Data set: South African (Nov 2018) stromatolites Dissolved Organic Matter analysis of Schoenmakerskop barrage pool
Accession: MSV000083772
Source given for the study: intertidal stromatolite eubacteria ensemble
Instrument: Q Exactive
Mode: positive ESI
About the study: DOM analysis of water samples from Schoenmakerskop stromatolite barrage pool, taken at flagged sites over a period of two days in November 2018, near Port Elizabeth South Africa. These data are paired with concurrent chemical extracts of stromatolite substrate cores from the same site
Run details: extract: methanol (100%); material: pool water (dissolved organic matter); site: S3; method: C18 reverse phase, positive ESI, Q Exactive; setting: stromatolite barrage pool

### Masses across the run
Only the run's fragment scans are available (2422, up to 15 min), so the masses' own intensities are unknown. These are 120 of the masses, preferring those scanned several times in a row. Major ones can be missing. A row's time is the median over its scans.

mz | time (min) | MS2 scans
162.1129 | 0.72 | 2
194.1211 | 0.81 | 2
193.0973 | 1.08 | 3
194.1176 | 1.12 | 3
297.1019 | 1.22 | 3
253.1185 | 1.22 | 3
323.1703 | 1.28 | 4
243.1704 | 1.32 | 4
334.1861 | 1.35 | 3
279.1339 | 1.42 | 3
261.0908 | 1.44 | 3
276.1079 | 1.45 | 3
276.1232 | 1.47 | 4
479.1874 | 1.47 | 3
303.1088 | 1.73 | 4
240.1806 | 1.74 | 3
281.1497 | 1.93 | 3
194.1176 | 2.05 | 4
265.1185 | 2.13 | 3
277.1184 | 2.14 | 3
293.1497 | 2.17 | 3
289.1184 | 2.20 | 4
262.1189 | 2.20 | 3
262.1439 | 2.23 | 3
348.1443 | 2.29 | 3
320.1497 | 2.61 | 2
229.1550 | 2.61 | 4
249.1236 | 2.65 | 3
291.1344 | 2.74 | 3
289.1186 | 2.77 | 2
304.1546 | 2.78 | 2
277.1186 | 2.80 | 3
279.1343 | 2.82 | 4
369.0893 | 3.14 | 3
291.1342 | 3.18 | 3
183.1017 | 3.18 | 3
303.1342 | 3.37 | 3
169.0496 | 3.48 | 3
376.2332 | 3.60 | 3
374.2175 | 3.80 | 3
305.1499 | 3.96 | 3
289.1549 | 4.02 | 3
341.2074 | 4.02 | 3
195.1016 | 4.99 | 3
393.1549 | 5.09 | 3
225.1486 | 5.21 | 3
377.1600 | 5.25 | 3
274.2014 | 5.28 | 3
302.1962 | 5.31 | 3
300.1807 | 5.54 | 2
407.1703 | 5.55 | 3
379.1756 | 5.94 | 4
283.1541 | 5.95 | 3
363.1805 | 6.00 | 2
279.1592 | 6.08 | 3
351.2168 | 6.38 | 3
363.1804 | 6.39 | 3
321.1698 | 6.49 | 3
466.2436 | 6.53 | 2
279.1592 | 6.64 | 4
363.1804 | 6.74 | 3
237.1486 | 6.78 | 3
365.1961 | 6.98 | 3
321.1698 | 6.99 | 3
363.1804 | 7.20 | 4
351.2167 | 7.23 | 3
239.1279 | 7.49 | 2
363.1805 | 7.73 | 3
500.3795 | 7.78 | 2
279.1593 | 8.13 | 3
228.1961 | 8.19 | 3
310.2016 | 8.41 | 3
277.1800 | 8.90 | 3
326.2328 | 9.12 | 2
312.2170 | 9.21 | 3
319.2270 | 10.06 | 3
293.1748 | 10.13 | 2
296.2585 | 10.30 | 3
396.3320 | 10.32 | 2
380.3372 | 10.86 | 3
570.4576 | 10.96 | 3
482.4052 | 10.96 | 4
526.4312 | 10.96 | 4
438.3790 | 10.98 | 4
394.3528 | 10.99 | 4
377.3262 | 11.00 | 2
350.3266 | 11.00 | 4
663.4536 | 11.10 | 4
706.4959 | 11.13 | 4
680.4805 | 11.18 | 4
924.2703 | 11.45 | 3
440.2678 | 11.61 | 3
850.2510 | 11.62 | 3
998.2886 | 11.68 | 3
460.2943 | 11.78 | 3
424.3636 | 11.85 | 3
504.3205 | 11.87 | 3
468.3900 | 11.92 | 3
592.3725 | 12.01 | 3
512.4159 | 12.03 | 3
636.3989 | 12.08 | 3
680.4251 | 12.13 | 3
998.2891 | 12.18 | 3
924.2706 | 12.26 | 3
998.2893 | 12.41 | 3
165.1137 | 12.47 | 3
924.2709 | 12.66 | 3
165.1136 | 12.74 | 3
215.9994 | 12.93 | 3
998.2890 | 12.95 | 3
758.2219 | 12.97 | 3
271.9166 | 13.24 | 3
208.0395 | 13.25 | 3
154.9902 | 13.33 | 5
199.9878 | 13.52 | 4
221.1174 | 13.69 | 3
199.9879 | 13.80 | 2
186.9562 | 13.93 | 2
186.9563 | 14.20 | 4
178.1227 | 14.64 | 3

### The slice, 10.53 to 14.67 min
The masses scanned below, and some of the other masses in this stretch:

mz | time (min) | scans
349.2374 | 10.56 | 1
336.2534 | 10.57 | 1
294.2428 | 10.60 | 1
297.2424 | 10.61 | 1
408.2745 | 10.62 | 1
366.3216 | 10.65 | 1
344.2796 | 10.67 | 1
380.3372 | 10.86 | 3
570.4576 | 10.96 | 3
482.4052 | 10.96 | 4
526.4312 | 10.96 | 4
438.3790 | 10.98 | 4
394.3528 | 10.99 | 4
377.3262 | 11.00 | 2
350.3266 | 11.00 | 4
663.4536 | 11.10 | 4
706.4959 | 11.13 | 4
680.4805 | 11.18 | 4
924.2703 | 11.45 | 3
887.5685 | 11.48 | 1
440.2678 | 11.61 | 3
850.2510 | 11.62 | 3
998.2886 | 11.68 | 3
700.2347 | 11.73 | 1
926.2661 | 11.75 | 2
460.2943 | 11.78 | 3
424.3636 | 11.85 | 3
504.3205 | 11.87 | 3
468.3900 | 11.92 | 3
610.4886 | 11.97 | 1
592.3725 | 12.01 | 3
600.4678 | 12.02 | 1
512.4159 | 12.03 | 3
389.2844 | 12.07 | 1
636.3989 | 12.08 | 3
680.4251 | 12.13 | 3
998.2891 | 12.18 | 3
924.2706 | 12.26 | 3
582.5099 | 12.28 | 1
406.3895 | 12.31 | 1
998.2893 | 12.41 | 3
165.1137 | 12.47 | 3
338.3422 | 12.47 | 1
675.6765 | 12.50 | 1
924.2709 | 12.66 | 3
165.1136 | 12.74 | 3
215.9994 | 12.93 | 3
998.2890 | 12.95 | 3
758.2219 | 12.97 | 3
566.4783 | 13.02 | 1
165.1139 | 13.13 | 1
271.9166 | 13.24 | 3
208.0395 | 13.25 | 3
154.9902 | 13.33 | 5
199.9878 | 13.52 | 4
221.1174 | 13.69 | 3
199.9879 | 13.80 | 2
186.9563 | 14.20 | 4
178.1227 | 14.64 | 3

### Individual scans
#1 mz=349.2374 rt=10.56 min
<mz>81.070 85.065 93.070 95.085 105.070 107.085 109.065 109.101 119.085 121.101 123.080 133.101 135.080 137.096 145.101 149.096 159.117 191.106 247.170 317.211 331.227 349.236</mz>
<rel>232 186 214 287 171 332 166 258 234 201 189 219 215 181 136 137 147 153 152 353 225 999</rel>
The ion is C21H33O4+. Estimated probability 1.00.
Peaks:
81.070 = C6H9+
85.065 = C5H9O+
93.070 = C7H9+
95.085 = C7H11+
105.070 = C8H9+
107.085 = C8H11+
109.065 = C7H9O+
109.101 = C8H13+
119.085 = C9H11+
123.080 = C8H11O+
133.101 = C10H13+
135.080 = C9H11O+
137.096 = C9H13O+
145.101 = C11H13+
149.096 = C10H13O+
159.117 = C12H15+
191.106 = C12H15O2+
247.170 = C16H23O2+
317.211 = C20H29O3+ (CH4O lost)
331.227 = C21H31O3+ (H2O lost)
349.236 = C21H33O4+ precursor

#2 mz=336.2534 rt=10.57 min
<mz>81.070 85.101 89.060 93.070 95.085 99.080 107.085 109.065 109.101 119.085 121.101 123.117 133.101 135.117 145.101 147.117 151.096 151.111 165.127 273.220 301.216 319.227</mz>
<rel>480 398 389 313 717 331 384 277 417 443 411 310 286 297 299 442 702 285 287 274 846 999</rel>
The ion is C20H34NO3+. Estimated probability 1.00.
Peaks:
81.070 = C6H9+
85.101 = C6H13+
93.070 = C7H9+
95.085 = C7H11+
99.080 = C6H11O+
107.085 = C8H11+
109.065 = C7H9O+
109.101 = C8H13+
119.085 = C9H11+
123.117 = C9H15+
133.101 = C10H13+
135.117 = C10H15+
145.101 = C11H13+
147.117 = C11H15+
151.111 = C10H15O+
165.127 = C11H17O+
273.220 = C19H29O+ (CH5NO2 lost)
301.216 = C20H29O2+ (H2O + NH3 lost)
319.227 = C20H31O3+ (NH3 lost)

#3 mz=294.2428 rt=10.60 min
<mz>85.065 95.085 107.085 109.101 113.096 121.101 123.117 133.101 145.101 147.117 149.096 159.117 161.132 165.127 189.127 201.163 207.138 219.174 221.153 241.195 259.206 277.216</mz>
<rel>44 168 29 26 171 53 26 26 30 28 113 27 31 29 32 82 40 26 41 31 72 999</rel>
Likely formula C18H28O2 ([M+NH4]+, ion C18H32NO2+). Estimated probability 0.98.
Peaks:
85.065 = C5H9O+
95.085 = C7H11+
113.096 = C7H13O+
149.096 = C10H13O+
201.163 = C15H21+
207.138 = C13H19O2+ (C5H13N lost)
221.153 = C14H21O2+ (C4H11N lost)
259.206 = C18H27O+ (H2O + NH3 lost)
277.216 = C18H29O2+ (NH3 lost)

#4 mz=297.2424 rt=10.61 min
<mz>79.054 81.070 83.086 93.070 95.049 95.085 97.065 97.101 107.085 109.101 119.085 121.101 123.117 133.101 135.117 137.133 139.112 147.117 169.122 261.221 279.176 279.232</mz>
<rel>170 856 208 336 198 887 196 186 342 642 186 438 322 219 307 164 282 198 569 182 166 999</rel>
The ion is C18H33O3+. Estimated probability 1.00.
Peaks:
79.054 = C6H7+
81.070 = C6H9+
83.086 = C6H11+
93.070 = C7H9+
95.049 = C6H7O+
95.085 = C7H11+
97.065 = C6H9O+
97.101 = C7H13+
107.085 = C8H11+
109.101 = C8H13+
119.085 = C9H11+
123.117 = C9H15+
133.101 = C10H13+
135.117 = C10H15+
137.133 = C10H17+
139.112 = C9H15O+
147.117 = C11H15+
169.122 = C10H17O2+
261.221 = C18H29O+ (2 H2O lost)
279.232 = C18H31O2+ (H2O lost)

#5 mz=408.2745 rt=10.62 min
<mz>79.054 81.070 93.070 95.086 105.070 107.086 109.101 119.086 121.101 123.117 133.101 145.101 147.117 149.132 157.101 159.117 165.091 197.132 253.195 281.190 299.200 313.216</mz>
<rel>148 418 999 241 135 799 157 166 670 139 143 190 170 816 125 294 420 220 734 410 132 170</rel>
Likely formula C23H34O5 ([M+NH4]+, ion C23H38NO5+). Estimated probability 0.98.
Peaks:
79.054 = C6H7+
81.070 = C6H9+
93.070 = C7H9+
95.086 = C7H11+
105.070 = C8H9+
107.086 = C8H11+
109.101 = C8H13+
119.086 = C9H11+
123.117 = C9H15+
133.101 = C10H13+
145.101 = C11H13+
147.117 = C11H15+
149.132 = C11H17+
157.101 = C12H13+
159.117 = C12H15+
165.091 = C10H13O2+
197.132 = C15H17+
281.190 = C20H25O+
299.200 = C20H27O2+
313.216 = C21H29O2+

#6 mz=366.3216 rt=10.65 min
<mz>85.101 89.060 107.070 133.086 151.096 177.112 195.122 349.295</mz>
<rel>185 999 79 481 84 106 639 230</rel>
Likely formula C19H40O5 ([M+NH4]+, ion C19H44NO5+). Estimated probability 0.99. Likely class: Organooxygen compounds.
Chance of each structure for C19H40O5 [M+NH4]+:
2-[2-[2-(2-undecoxyethoxy)ethoxy]ethoxy]ethanol, CCCCCCCCCCCOCCOCCOCCOCCO: 49%
not listed: 51%
Peaks:
85.101 = C6H13+
107.070 = C4H11O3+
151.096 = C6H15O4+
195.122 = C8H19O5+
349.295 = C19H41O5+ (NH3 lost)

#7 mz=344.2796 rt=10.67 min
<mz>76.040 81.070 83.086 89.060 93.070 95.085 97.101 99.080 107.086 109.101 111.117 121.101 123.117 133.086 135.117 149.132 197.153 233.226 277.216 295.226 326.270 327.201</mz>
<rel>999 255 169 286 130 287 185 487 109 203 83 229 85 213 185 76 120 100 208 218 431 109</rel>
The ion is C19H38NO4+. Estimated probability 1.00.
Peaks:
76.040 = C2H6NO2+
81.070 = C6H9+
83.086 = C6H11+
93.070 = C7H9+
95.085 = C7H11+
97.101 = C7H13+
99.080 = C6H11O+
107.086 = C8H11+
109.101 = C8H13+
111.117 = C8H15+
123.117 = C9H15+
135.117 = C10H15+
149.132 = C11H17+
197.153 = C12H21O2+
233.226 = C17H29+
277.216 = C18H29O2+
295.226 = C18H31O3+
326.270 = C19H36NO3+ (H2O lost)

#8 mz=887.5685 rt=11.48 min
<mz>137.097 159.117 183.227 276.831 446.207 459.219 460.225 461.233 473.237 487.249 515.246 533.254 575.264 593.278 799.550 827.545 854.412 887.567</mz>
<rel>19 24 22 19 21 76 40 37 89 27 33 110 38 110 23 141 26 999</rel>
Tentative composition C55H75N4O6+. Estimated probability 0.58.
Peaks:
137.097 = C9H13O+
159.117 = C12H15+
446.207 = C26H28N3O4+
515.246 = C35H33NO3+•
533.254 = C33H33N4O3+
575.264 = C35H35N4O4+
593.278 = C37H39NO6+•
827.545 = C53H71N4O4+ (C2H4O2 lost)
887.567 = C55H75N4O6+ precursor

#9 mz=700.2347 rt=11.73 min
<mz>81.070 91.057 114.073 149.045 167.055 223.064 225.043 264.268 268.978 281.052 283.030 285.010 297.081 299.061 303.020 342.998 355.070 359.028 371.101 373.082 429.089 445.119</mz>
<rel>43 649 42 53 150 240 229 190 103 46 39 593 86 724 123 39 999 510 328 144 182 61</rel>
Likely siloxane background ion. Estimated probability 0.95.

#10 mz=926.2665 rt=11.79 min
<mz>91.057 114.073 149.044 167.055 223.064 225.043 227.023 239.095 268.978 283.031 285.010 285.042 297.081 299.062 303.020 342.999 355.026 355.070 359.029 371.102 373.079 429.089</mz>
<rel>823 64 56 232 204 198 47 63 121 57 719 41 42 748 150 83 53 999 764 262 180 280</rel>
Likely siloxane background ion. Estimated probability 0.95.

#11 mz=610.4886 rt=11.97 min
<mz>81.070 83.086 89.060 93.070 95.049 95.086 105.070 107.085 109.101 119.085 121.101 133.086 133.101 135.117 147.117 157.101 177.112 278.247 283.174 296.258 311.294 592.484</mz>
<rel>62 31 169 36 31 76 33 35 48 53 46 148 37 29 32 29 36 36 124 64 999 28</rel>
Likely formula C32H64O9 ([M+NH4]+, ion C32H68NO9+). Estimated probability 0.96.
Chance of each structure for C32H64O9 [M+NH4]+:
CCCCCCCCCCCCCCCCCC(=O)OCCOCCOCCOCCOCCOCCOCCO: 48%
not listed: 52%
Peaks:
81.070 = C6H9+
95.086 = C7H11+
109.101 = C8H13+
119.085 = C9H11+
283.174 = C12H27O7+
296.258 = C18H34NO2+
311.294 = C20H39O2+

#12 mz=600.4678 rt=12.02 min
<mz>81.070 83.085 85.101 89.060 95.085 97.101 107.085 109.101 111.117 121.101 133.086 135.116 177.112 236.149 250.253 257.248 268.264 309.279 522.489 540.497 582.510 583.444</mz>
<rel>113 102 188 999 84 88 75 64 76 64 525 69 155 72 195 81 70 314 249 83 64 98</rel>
Likely Polidocanol, CCCCCCCCCCCCOCCOCCOCCOCCOCCOCCOCCOCCOCCO or a close isomer (C30H62O10, [M+NH4]+). Estimated probability 0.77.
Peaks:
81.070 = C6H9+
83.085 = C6H11+
85.101 = C6H13+
89.060 = C4H9O2+
95.085 = C7H11+
97.101 = C7H13+
107.085 = C8H11+
109.101 = C8H13+
111.117 = C8H15+
133.086 = C6H13O3+
135.116 = C10H15+
177.112 = C8H17O4+
236.149 = C10H22NO5+
250.253 = C17H32N+
257.248 = C16H33O2+
268.264 = C17H34NO+
309.279 = C20H37O2+

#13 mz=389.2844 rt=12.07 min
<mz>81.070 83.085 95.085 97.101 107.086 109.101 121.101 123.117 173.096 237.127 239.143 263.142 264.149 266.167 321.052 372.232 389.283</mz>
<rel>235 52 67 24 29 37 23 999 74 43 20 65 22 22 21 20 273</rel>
Tentative composition C28H37O+. Estimated probability 0.81.
Peaks:
81.070 = C6H9+
83.085 = C6H11+
95.085 = C7H11+
123.117 = C9H15+
173.096 = C12H13O+
237.127 = C17H17O+
263.142 = C19H19O+
389.283 = C28H37O+ precursor

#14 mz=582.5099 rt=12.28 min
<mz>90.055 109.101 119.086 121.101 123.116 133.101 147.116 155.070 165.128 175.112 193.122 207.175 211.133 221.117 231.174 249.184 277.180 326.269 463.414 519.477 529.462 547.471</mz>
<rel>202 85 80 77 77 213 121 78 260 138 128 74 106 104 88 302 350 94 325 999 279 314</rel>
The ion is C35H68NO5+. Estimated probability 0.97.
Peaks:
109.101 = C8H13+
119.086 = C9H11+
123.116 = C9H15+
133.101 = C10H13+
147.116 = C11H15+
155.070 = C8H11O3+
165.128 = C11H17O+
175.112 = C12H15O+
193.122 = C12H17O2+
207.175 = C14H23O+
211.133 = C12H19O3+
221.117 = C13H17O3+
231.174 = C16H23O+
249.184 = C16H25O2+
277.180 = C17H25O3+
326.269 = C19H36NO3+
463.414 = C30H55O3+
519.477 = C34H63O3+ (CH5NO2 lost)
529.462 = C35H61O3+ (2 H2O + NH3 lost)
547.471 = C35H63O4+ (H2O + NH3 lost)

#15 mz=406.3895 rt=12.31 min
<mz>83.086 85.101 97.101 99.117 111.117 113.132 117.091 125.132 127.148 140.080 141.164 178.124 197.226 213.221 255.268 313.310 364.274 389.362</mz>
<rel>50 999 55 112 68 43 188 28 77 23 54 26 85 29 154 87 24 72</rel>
Likely formula C23H48O4 ([M+NH4]+, ion C23H52NO4+). Estimated probability 0.96.
Chance of each structure for C23H48O4 [M+NH4]+:
CCCCCCCCCCCCCCOCC(C)OCC(C)OCC(C)O: 23%
2-[2-(2-tetradecoxypropoxy)propoxy]propan-1-ol, CCCCCCCCCCCCCCOC(C)COC(C)COC(C)CO: 3%
not listed: 74%
Peaks:
83.086 = C6H11+
85.101 = C6H13+
97.101 = C7H13+
99.117 = C7H15+
111.117 = C8H15+
113.132 = C8H17+
117.091 = C6H13O2+
127.148 = C9H19+
141.164 = C10H21+
197.226 = C14H29+
313.310 = C20H41O2+
389.362 = C23H49O4+ (NH3 lost)

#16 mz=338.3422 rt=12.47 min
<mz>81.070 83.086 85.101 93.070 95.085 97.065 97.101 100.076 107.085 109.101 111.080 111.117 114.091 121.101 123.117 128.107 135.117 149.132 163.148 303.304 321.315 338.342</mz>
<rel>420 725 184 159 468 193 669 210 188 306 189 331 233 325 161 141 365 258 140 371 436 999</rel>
The ion is C22H44NO+. May be an in-source fragment. Estimated probability 1.00.
Peaks:
81.070 = C6H9+
83.086 = C6H11+
85.101 = C6H13+
93.070 = C7H9+
95.085 = C7H11+
97.065 = C6H9O+
97.101 = C7H13+
100.076 = C5H10NO+
107.085 = C8H11+
109.101 = C8H13+
111.080 = C7H11O+
111.117 = C8H15+
114.091 = C6H12NO+
123.117 = C9H15+
128.107 = C7H14NO+
135.117 = C10H15+
149.132 = C11H17+
163.148 = C12H19+
303.304 = C22H39+ (H2O + NH3 lost)
321.315 = C22H41O+ (NH3 lost)
338.342 = C22H44NO+ precursor

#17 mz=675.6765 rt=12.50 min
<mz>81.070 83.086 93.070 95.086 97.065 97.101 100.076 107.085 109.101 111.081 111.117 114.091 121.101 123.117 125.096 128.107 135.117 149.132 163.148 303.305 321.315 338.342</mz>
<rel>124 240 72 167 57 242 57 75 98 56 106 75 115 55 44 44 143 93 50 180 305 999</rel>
The ion is C44H87N2O2+. Estimated probability 0.99.
Peaks:
81.070 = C6H9+
83.086 = C6H11+
93.070 = C7H9+
95.086 = C7H11+
97.065 = C6H9O+
97.101 = C7H13+
100.076 = C5H10NO+
107.085 = C8H11+
109.101 = C8H13+
111.081 = C7H11O+
111.117 = C8H15+
114.091 = C6H12NO+
123.117 = C9H15+
125.096 = C8H13O+
128.107 = C7H14NO+
135.117 = C10H15+
149.132 = C11H17+
163.148 = C12H19+
303.305 = C22H39+
321.315 = C22H41O+
338.342 = C22H44NO+

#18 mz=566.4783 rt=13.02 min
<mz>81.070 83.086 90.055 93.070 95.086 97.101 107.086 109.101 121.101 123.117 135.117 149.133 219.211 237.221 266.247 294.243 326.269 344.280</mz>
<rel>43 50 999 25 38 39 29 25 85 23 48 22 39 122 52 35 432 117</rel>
The ion is C34H64NO5+. Estimated probability 0.99.
Peaks:
81.070 = C6H9+
83.086 = C6H11+
90.055 = C3H8NO2+
135.117 = C10H15+
237.221 = C16H29O+
266.247 = C17H32NO+
326.269 = C19H36NO3+
344.280 = C19H38NO4+

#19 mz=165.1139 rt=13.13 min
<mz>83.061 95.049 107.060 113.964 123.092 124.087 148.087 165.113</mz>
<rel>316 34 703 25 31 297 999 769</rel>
The ion is C8H13N4+. Estimated probability 1.00.
Peaks:
83.061 = C4H7N2+ (C4H6N2 lost)
107.060 = C6H7N2+ (C2H6N2 lost)
124.087 = C6H10N3+ (C2H3N lost)
148.087 = C8H10N3+ (NH3 lost)
165.113 = C8H13N4+ precursor

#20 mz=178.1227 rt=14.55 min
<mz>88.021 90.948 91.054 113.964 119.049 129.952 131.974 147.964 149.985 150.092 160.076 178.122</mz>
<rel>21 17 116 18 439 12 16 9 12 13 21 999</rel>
The ion is C11H16NO+. Estimated probability 1.00.
Chance of each structure for C11H16NO [M]+:
trimethyl(phenacyl)azanium, C[N+](C)(C)CC(=O)c1ccccc1: 50%
not listed: 50%
Peaks:
91.054 = C7H7+ (C4H9NO lost)
119.049 = C8H7O+ (C3H9N lost)
178.122 = C11H16NO+ precursor

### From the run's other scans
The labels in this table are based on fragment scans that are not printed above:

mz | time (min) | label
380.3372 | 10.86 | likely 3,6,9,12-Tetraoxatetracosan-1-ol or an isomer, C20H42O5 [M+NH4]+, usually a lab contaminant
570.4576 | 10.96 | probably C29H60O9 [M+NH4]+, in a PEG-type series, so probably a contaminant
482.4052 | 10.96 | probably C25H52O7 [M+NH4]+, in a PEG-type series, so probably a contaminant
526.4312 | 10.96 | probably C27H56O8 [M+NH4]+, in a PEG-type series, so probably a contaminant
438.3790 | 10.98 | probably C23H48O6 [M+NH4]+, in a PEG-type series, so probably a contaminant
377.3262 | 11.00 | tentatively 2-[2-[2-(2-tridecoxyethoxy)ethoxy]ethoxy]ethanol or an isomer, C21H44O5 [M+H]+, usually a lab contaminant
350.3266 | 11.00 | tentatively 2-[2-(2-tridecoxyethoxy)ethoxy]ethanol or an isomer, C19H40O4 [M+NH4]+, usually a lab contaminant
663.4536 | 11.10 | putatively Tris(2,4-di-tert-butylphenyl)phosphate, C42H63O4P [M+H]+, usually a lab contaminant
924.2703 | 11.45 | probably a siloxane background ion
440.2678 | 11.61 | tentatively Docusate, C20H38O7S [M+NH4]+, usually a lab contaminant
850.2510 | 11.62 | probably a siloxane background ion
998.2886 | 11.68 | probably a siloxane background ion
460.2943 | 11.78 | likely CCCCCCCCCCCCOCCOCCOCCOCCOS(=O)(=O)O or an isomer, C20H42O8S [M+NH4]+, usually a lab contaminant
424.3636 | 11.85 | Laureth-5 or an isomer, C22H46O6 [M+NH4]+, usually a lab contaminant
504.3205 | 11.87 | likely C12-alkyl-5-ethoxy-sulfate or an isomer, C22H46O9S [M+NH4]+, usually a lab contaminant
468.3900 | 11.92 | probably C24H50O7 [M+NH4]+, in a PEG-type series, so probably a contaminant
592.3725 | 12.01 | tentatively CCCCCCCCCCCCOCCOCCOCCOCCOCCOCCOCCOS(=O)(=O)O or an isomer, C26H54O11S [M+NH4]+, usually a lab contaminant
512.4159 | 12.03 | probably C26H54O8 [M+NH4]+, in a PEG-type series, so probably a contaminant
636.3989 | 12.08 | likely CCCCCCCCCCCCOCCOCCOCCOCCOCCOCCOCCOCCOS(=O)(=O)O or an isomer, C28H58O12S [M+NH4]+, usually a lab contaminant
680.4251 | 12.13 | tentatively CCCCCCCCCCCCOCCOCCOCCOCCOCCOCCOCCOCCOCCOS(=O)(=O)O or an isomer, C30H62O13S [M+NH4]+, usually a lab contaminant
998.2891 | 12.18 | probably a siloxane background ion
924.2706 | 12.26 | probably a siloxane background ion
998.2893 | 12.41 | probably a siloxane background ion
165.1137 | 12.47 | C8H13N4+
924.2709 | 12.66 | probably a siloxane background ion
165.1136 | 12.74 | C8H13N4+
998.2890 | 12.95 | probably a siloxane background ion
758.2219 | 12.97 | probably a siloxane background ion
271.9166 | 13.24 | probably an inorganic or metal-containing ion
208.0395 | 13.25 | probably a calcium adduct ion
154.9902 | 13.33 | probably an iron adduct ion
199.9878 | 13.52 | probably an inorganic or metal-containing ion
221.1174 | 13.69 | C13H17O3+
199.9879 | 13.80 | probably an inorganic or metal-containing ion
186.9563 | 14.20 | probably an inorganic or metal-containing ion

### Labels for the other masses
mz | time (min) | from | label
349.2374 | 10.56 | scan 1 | C21H33O4+
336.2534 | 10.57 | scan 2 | C20H34NO3+
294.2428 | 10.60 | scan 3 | probably C18H28O2 [M+NH4]+
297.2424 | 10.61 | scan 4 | C18H33O3+
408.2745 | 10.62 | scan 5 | probably C23H34O5 [M+NH4]+
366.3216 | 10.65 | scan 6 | probably C19H40O5 [M+NH4]+, in a PEG-type series, so probably a contaminant
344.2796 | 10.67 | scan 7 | C19H38NO4+
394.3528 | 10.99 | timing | probably [M+NH4]+ of the molecule that gives 377.3262 (C21H44O5), usually a lab contaminant
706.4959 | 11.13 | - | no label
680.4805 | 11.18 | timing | probably [M+NH4]+ of the molecule that gives 663.4536 (putatively Tris(2,4-di-tert-butylphenyl)phosphate), usually a lab contaminant
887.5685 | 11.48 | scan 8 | tentatively C55H75N4O6+
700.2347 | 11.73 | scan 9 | probably a siloxane background ion
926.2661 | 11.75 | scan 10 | probably a siloxane background ion
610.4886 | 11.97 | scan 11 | probably C32H64O9 [M+NH4]+
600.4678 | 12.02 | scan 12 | likely Polidocanol or an isomer, C30H62O10 [M+NH4]+, usually a lab contaminant
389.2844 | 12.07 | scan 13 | tentatively C28H37O+
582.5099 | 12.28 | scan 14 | C35H68NO5+
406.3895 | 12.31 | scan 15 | probably C23H48O4 [M+NH4]+
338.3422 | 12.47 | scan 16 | C22H44NO+
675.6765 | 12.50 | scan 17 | C44H87N2O2+
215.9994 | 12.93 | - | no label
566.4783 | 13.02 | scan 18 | C34H64NO5+
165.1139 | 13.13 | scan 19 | C8H13N4+
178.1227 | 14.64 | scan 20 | C11H16NO+

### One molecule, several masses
- At 11.00 min, 2 masses probably come from one molecule, tentatively 2-[2-[2-(2-tridecoxyethoxy)ethoxy]ethoxy]ethanol or an isomer (C21H44O5), usually a lab contaminant: 377.3262 [M+H]+ and 394.3528 [M+NH4]+.
- At 11.10 min, 2 masses probably come from one molecule, putatively Tris(2,4-di-tert-butylphenyl)phosphate (C42H63O4P), usually a lab contaminant: 663.4536 [M+H]+ and 680.4805 [M+NH4]+.